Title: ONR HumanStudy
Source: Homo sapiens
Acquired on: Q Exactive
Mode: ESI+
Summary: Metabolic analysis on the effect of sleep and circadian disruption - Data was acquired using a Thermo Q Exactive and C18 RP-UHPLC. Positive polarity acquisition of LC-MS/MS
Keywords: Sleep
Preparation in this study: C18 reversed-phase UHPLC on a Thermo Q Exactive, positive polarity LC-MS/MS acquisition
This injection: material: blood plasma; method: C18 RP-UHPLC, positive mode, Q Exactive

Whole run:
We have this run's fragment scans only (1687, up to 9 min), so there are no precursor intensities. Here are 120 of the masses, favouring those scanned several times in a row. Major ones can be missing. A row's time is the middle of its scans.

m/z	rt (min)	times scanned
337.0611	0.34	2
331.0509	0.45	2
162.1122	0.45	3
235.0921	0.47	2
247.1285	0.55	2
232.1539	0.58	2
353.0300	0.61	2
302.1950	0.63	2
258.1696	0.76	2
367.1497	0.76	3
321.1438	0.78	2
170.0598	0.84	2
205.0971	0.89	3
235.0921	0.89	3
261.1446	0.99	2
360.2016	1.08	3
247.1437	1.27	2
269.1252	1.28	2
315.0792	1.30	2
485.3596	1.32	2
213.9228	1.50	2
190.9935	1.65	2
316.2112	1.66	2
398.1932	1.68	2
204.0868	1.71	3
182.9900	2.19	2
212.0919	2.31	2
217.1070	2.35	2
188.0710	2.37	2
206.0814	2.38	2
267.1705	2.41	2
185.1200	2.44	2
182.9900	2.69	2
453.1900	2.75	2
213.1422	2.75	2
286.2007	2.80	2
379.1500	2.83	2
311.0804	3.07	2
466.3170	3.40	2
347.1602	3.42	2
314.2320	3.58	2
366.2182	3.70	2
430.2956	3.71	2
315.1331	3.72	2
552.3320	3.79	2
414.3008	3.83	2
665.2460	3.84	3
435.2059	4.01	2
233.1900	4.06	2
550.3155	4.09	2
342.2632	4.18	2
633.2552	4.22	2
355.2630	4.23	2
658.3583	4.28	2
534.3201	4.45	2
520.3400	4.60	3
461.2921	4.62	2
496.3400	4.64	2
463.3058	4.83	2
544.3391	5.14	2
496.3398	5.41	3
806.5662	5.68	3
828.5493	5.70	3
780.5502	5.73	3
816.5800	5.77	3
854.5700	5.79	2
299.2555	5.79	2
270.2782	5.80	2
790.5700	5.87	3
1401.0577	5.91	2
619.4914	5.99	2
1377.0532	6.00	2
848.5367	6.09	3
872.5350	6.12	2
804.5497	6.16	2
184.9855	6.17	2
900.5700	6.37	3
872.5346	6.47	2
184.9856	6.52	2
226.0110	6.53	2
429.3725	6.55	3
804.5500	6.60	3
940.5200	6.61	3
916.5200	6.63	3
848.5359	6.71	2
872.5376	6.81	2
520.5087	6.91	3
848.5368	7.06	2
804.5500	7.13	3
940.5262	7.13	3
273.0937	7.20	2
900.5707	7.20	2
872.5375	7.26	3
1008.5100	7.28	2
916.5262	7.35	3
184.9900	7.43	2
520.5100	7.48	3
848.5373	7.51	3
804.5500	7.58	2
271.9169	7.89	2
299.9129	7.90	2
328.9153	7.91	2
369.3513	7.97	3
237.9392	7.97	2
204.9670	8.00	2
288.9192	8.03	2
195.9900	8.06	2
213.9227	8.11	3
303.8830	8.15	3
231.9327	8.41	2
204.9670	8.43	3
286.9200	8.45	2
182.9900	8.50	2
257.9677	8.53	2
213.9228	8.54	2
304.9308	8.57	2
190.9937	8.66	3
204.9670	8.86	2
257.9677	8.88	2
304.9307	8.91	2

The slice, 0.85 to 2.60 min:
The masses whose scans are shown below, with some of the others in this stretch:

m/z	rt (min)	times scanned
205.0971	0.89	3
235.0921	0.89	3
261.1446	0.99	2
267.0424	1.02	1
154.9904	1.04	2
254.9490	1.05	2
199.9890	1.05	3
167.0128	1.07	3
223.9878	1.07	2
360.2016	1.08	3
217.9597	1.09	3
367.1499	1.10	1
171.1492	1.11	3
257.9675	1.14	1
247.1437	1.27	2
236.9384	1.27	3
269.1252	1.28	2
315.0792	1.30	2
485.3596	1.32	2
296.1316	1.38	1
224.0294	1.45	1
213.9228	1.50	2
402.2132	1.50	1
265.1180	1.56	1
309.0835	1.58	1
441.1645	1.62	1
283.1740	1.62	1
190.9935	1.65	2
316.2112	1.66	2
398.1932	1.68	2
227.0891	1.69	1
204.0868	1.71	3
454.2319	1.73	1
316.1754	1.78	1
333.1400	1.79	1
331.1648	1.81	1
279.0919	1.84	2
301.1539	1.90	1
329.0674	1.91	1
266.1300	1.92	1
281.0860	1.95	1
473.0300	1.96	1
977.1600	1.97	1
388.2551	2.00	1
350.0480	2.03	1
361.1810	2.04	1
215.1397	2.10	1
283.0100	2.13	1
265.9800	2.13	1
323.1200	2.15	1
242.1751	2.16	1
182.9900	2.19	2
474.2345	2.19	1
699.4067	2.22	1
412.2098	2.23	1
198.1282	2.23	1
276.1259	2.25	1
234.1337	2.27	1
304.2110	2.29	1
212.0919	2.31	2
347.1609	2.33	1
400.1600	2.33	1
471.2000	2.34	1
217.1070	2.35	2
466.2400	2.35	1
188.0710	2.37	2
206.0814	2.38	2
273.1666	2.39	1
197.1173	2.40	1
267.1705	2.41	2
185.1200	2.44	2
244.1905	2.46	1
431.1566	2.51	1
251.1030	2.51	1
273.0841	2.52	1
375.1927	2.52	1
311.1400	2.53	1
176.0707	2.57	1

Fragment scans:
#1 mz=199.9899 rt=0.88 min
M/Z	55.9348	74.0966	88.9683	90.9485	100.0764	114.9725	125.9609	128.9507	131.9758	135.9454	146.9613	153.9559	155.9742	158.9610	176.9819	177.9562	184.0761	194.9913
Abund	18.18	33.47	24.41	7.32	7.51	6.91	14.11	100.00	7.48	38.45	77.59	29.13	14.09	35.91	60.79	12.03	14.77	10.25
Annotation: Likely inorganic or metal-containing ion. (p = 0.80)

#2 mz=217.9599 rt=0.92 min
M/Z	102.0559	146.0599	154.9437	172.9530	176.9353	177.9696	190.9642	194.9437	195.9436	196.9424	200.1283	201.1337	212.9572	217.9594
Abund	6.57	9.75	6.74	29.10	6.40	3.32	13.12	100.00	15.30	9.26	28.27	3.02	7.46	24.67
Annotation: Likely inorganic or metal-containing ion. (p = 0.80)

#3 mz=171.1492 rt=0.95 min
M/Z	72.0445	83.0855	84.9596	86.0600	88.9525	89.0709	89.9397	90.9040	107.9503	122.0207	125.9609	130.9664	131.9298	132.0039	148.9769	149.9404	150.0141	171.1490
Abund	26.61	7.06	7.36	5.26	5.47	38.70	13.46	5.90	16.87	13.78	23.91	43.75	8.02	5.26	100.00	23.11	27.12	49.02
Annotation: Best ion formula, uncertain: C9H19N2O+. This scan alone may not settle the call. Much of the strong signal is not assigned to this ion.

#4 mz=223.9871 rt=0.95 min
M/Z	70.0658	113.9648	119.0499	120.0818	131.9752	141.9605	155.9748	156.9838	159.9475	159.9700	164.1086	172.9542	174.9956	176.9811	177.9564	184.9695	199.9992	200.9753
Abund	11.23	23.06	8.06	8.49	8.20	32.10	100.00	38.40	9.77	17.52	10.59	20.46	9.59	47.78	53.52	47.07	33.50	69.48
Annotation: Likely inorganic or metal-containing ion. (p = 0.80)

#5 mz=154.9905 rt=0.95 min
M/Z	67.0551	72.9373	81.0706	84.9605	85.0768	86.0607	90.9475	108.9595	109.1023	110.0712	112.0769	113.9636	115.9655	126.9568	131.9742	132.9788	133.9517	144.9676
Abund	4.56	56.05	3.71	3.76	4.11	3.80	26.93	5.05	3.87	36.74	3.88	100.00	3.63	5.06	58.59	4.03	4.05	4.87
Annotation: Likely inorganic or metal-containing ion. (p = 0.80)

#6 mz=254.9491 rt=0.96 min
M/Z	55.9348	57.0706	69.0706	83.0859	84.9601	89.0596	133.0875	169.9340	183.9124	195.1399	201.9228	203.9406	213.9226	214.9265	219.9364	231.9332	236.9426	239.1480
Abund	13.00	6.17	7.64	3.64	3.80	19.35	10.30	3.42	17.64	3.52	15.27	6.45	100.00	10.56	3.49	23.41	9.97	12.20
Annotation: Likely inorganic or metal-containing ion. (p = 0.80)

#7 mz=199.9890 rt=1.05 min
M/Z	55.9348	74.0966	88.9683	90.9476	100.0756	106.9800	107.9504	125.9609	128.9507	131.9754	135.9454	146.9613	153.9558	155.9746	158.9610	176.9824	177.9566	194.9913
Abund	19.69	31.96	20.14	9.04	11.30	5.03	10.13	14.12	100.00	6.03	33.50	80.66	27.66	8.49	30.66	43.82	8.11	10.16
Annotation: Likely inorganic or metal-containing ion. (p = 0.80)

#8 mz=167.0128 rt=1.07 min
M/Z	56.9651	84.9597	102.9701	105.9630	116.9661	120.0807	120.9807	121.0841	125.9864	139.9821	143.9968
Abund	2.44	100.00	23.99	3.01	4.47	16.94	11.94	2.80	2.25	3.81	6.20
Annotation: Likely inorganic or metal-containing ion. (p = 0.80)

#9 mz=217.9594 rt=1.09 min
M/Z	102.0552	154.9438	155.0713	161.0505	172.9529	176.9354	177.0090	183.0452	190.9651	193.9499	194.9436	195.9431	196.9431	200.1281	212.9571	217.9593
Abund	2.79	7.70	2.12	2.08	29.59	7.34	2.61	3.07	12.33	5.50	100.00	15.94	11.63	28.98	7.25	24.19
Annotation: Likely inorganic or metal-containing ion. (p = 0.80)

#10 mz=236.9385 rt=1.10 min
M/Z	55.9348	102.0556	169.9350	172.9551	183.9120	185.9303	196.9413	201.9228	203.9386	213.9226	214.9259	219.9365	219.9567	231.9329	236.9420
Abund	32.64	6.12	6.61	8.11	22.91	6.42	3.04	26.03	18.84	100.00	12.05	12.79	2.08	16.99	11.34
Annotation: Likely inorganic or metal-containing ion. (p = 0.80)

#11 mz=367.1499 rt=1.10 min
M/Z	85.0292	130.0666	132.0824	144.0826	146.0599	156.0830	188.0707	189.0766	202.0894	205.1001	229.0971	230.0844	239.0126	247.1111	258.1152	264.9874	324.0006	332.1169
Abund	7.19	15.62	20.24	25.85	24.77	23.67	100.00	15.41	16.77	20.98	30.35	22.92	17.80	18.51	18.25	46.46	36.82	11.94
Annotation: Ion formula C17H23N2O7+; adduct and structure open. This scan alone may not settle the call. Much of the strong signal is not assigned to this ion.

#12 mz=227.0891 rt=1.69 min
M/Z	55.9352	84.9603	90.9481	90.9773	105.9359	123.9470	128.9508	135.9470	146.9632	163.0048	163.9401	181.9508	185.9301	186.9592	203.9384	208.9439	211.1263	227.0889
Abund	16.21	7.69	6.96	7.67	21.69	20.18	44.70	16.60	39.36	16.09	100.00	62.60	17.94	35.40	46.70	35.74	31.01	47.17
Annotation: Likely inorganic or metal-containing ion. (p = 0.80)

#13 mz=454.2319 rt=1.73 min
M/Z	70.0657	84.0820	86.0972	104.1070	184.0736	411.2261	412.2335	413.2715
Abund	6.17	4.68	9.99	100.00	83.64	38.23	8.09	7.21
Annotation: Precursor loses HNCO to 411.2261. Low-mass fragments fit 104.1070 C5H14NO+, 86.0972 C5H12N+, 70.0657 C4H8N+. Commonly read as 104.1070 (choline), though other structures fit. Formula candidates: C25H32N3O5+ 0.09. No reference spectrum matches.

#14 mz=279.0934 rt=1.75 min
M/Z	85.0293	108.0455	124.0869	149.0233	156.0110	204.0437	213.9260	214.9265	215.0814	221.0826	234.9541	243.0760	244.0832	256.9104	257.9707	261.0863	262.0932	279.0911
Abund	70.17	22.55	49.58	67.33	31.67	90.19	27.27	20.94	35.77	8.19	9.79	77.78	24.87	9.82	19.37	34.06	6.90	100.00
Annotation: No confident formula. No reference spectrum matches.

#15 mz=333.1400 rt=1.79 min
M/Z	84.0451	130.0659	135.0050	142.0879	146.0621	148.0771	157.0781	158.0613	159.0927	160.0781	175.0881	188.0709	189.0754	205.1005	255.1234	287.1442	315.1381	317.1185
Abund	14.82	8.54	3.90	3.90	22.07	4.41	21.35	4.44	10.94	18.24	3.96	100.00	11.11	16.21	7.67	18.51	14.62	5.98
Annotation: Low-mass fragments fit 130.0659 C9H8N+, 84.0451 C4H6NO+. No confident formula. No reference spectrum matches.

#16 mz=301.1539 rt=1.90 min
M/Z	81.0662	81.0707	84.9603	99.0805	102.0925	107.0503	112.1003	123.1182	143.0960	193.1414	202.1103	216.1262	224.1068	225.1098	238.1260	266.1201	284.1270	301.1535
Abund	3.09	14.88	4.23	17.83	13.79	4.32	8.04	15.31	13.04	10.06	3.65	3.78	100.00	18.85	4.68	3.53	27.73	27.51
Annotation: Precursor loses NH3 to 284.1270. Formula candidates: C17H21N2O3+ 0.94. Top candidate: [M+H]+ of C17H20N2O3. Under C17H21N2O3+: fragments: 284.1270 C17H18NO3+, 224.1068 C15H14NO+, 99.0805 C6H11O+, 81.0707 C6H9+. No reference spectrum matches.

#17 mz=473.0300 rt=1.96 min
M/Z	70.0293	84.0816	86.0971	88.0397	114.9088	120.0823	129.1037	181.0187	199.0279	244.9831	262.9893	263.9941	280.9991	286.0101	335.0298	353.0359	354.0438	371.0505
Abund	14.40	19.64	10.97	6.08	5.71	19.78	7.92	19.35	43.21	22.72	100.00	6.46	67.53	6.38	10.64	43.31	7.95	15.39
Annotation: Low-mass fragments fit 88.0397 C3H6NO2+, 86.0971 C5H12N+, 84.0816 C5H10N+, 70.0293 C3H4NO+. Commonly read as 84.0816 (lysine or pipecolate immonium), though other structures fit. No confident formula. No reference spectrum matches.

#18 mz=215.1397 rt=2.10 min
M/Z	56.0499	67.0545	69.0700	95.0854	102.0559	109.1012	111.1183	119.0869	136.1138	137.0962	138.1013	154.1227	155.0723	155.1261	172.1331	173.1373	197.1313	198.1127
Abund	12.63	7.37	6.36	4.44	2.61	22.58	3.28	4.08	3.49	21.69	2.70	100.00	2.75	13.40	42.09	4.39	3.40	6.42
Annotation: [M+H]+ of C10H18N2O3, probably Dethiobiotin, CC1NC(=O)NC1CCCCCC(=O)O. (p = 0.78).
Possible structures for C10H18N2O3 [M+H]+ (probability): 78% Dethiobiotin, CC1NC(=O)NC1CCCCCC(=O)O; 22% not listed
Fragment ions: m/z 56.0499 C3H6N+; m/z 67.0545 C5H7+; m/z 69.0700 C5H9+; m/z 95.0854 C7H11+; m/z 109.1012 C8H13+; m/z 137.0962 C9H13O+ loss of CH6N2O2; m/z 154.1227 C9H16NO+ loss of CH3NO2; m/z 172.1331 C9H18NO2+ loss of HNCO; m/z 198.1127 C10H16NO3+ loss of NH3

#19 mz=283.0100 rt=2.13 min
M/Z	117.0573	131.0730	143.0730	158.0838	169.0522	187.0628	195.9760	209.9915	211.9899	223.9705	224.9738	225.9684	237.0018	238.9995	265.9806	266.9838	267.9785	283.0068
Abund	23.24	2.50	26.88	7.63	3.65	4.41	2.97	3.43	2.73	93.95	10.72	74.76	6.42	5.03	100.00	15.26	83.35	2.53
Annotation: Likely formula C11H11BrN2O2 ([M+H]+, ion C11H12BrN2O2+). (p = 1.00). Class: Indoles and derivatives.
Possible structures for C11H11BrN2O2 [M+H]+ (probability): 28% 2-amino-3-(6-bromo-1H-indol-3-yl)propanoic acid, NC(Cc1c[nH]c2cc(Br)ccc12)C(=O)O; 23% 5-Bromo-tryptophan, NC(Cc1c[nH]c2ccc(Br)cc12)C(=O)O; 49% not listed
Fragment ions: m/z 117.0573 C8H7N+•; m/z 143.0730 C10H9N+•; m/z 223.9705 C9H7BrNO+ loss of C2H5NO; m/z 237.0018 C10H10BrN2+ loss of CH2O2; m/z 265.9806 C11H9BrNO2+ loss of NH3; m/z 283.0068 C11H12BrN2O2+ precursor

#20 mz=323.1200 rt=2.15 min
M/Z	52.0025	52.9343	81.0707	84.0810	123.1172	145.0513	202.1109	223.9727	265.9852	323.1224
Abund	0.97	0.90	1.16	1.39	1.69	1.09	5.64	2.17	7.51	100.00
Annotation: Low-mass fragments fit 123.1172 C9H15+, 84.0810 C5H10N+, 81.0707 C6H9+. Commonly read as 84.0810 (lysine or pipecolate immonium), though other structures fit. No confident formula. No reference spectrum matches.

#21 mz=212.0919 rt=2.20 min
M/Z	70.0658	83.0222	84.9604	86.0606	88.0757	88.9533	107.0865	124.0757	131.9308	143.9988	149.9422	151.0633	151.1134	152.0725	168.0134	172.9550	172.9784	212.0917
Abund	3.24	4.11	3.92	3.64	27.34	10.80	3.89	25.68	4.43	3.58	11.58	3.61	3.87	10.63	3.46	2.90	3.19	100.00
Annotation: Ion formula C10H14NO4+; adduct and structure open. This scan alone may not settle the call. (p = 0.96).
Fragment ions: m/z 70.0658 C4H8N+; m/z 86.0606 C4H8NO+; m/z 88.0757 C4H10NO+; m/z 107.0865 C8H11+; m/z 124.0757 C7H10NO+ loss of C3H4O3; m/z 151.0633 C8H9NO2+•; m/z 212.0917 C10H14NO4+ precursor

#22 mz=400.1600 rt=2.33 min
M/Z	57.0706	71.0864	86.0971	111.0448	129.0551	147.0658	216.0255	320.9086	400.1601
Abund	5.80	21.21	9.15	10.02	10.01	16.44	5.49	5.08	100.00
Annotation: Formula candidates: C18H26NO9+ 0.70. Under C18H26NO9+: fragments: 147.0658 C6H11O4+, 129.0551 C6H9O3+, 111.0448 C6H7O2+, 71.0864 C5H11+, 57.0706 C4H9+. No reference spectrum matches.

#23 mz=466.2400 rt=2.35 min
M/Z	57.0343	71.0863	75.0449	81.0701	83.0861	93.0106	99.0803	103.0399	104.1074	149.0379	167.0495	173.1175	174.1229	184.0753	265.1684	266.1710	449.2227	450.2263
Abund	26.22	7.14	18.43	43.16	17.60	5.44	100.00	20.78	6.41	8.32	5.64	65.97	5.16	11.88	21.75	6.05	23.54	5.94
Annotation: Low-mass fragments fit 173.1175 C9H17O3+, 104.1074 C5H14NO+, 83.0861 C6H11+, 81.0701 C6H9+, 75.0449 C3H7O2+, 71.0863 C5H11+, 57.0343 C3H5O+. No confident formula. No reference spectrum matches.

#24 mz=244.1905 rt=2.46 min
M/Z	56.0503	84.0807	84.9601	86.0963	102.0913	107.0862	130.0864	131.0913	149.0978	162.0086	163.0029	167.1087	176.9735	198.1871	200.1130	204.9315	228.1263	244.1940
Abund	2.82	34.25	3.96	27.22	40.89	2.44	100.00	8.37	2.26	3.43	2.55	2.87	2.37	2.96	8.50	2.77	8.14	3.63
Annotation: Likely formula C13H25NO3 ([M+H]+, ion C13H26NO3+). (p = 0.78). Class: Carboxylic acids and derivatives.
Fragment ions: m/z 84.0807 C5H10N+; m/z 86.0963 C5H12N+; m/z 102.0913 C5H12NO+; m/z 130.0864 C6H12NO2+

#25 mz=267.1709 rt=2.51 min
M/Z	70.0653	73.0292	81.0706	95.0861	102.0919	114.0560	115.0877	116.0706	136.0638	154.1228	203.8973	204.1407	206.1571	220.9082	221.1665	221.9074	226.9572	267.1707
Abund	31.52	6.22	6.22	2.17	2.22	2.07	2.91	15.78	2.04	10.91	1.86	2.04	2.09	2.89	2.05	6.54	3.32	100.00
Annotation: Formula candidates: C14H23N2O3+ 0.82. Top candidate: [M+H]+ of C14H22N2O3. Under C14H23N2O3+: assigned ions: 154.1228 C9H16NO+, 116.0706 C5H10NO2+, 102.0919 C5H12NO+, 95.0861 C7H11+, 81.0706 C6H9+, 73.0292 C3H5O2+, 70.0653 C4H8N+. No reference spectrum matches.

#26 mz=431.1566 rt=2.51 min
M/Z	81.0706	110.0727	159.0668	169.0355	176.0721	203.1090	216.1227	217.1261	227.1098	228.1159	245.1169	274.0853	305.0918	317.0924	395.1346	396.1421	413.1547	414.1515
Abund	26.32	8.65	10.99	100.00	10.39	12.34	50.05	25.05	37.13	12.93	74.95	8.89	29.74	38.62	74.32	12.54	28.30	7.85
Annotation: Precursor loses 2 H2O to 395.1346. Low-mass fragments fit 81.0706 C6H9+. No confident formula. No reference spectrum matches.

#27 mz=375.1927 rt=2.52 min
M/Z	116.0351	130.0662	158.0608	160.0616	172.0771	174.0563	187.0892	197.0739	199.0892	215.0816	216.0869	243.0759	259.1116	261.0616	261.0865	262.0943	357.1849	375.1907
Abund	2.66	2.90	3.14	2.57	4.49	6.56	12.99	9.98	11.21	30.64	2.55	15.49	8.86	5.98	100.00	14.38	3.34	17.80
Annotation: Best ion formula, uncertain: C20H27N2O5+. This scan alone may not settle the call. (p = 0.53).
Fragment ions: m/z 215.0816 C12H11N2O2+; m/z 243.0759 C13H11N2O3+; m/z 259.1116 C19H15O+; m/z 261.0865 C13H13N2O4+; m/z 262.0943 C13H14N2O4+•; m/z 375.1907 C20H27N2O5+ precursor

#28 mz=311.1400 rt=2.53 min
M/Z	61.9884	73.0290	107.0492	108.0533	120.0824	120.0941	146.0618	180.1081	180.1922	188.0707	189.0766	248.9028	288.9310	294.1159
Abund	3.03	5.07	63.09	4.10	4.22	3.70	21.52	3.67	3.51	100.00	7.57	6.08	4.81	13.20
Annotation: Likely formula C18H18N2O3 ([M+H]+, ion C18H19N2O3+). (p = 0.98).
Possible structures for C18H18N2O3 [M+H]+ (probability): 14% O=C(O)C(Cc1c[nH]c2ccccc12)NCc1ccc(O)cc1; 86% not listed
Fragment ions: m/z 73.0290 C3H5O2+; m/z 107.0492 C7H7O+; m/z 188.0707 C11H10NO2+

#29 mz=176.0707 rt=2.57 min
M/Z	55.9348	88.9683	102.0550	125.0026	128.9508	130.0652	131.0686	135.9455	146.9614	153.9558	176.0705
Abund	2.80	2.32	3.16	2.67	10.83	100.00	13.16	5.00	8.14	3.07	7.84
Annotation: [M+H]+ of C10H9NO2, probably Indole-3-acetic acid, O=C(O)Cc1c[nH]c2ccccc12. (p = 0.78). Class: Indoles and derivatives.
Possible structures for C10H9NO2 [M+H]+ (probability): 78% Indole-3-acetic acid, O=C(O)Cc1c[nH]c2ccccc12; 22% not listed
Fragment ions: m/z 130.0652 C9H8N+ indolylmethyl (quinolinium); m/z 176.0705 C10H10NO2+ precursor

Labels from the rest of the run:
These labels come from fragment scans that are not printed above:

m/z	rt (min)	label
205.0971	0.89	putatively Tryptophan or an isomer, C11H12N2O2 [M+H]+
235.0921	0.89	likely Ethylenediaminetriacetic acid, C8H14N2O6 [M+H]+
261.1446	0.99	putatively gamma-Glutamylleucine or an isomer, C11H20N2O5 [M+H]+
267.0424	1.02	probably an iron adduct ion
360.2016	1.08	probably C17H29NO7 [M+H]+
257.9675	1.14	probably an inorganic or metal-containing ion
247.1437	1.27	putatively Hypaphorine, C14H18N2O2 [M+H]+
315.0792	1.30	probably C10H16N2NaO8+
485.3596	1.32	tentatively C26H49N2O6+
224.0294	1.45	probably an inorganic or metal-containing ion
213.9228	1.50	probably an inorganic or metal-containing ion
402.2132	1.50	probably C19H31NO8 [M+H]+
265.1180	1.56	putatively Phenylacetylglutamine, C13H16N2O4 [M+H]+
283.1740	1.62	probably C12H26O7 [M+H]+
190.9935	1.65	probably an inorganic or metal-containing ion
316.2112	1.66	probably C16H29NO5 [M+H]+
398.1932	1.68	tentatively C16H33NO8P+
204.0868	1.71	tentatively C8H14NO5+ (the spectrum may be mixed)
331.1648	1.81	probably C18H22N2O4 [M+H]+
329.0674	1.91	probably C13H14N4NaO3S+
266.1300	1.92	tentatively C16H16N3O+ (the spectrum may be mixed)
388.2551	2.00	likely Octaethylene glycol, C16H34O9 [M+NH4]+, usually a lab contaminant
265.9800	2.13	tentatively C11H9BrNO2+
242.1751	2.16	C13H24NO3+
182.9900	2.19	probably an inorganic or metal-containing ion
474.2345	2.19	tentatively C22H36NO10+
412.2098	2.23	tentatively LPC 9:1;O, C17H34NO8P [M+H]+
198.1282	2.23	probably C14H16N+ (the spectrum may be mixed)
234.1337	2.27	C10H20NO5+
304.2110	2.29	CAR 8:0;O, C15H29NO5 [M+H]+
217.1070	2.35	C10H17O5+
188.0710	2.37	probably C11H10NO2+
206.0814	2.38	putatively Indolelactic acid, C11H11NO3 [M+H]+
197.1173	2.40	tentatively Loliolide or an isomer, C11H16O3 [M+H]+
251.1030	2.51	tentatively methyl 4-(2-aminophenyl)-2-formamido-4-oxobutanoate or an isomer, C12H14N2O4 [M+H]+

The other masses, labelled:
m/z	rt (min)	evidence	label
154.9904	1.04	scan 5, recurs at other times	probably an inorganic or metal-containing ion (perhaps background, or a peak's tail)
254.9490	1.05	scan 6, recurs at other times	probably an inorganic or metal-containing ion (perhaps background, or a peak's tail)
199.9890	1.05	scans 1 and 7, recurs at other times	probably an inorganic or metal-containing ion (perhaps background, or a peak's tail)
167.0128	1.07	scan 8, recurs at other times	probably an inorganic or metal-containing ion (perhaps background, or a peak's tail)
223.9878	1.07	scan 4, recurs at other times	probably an inorganic or metal-containing ion (perhaps background, or a peak's tail)
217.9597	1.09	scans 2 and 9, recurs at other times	probably an inorganic or metal-containing ion (perhaps background, or a peak's tail)
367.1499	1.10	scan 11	probably C17H23N2O7+ (the spectrum may be mixed)
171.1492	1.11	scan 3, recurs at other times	tentatively C9H19N2O+ (the spectrum may be mixed) (perhaps background, or a peak's tail)
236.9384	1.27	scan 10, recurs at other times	probably an inorganic or metal-containing ion (perhaps background, or a peak's tail)
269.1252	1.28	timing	probably [M+Na]+ of the molecule that gives 247.1437 (putatively Hypaphorine)
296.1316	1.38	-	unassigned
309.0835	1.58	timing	probably [M+2Na-H]+ of the molecule that gives 265.1180 (putatively Phenylacetylglutamine)
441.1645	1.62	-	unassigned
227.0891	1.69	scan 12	probably an inorganic or metal-containing ion
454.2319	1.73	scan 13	unassigned
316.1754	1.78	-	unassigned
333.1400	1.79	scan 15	unassigned
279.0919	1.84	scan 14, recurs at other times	unassigned (perhaps background, or a peak's tail)
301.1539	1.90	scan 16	unassigned
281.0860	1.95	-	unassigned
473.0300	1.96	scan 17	unassigned
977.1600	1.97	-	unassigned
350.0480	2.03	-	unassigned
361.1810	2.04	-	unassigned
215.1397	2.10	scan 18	likely Dethiobiotin, C10H18N2O3 [M+H]+
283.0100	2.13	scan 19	probably C11H11BrN2O2 [M+H]+
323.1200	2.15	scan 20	unassigned
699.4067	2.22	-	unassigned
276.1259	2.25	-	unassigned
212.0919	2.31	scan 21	probably C10H14NO4+
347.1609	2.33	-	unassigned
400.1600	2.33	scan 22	unassigned
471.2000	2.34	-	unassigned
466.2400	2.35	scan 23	unassigned
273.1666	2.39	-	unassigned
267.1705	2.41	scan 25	unassigned
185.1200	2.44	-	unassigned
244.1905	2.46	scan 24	probably C13H25NO3 [M+H]+
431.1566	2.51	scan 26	unassigned
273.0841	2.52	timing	probably [M+Na]+ of the molecule that gives 251.1030 (C12H14N2O4)
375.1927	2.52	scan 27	tentatively C20H27N2O5+
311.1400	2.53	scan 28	probably C18H18N2O3 [M+H]+
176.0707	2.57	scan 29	likely Indole-3-acetic acid, C10H9NO2 [M+H]+

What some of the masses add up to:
- At 1.27 min, 2 masses probably come from one molecule, putatively Hypaphorine (C14H18N2O2): 247.1437 [M+H]+ and 269.1252 [M+Na]+.
- At 1.56 min, 2 masses probably come from one molecule, putatively Phenylacetylglutamine (C13H16N2O4): 265.1180 [M+H]+ and 309.0835 [M+2Na-H]+.
- At 2.51 min, 2 masses probably come from one molecule, tentatively methyl 4-(2-aminophenyl)-2-formamido-4-oxobutanoate or an isomer (C12H14N2O4): 251.1030 [M+H]+ and 273.0841 [M+Na]+.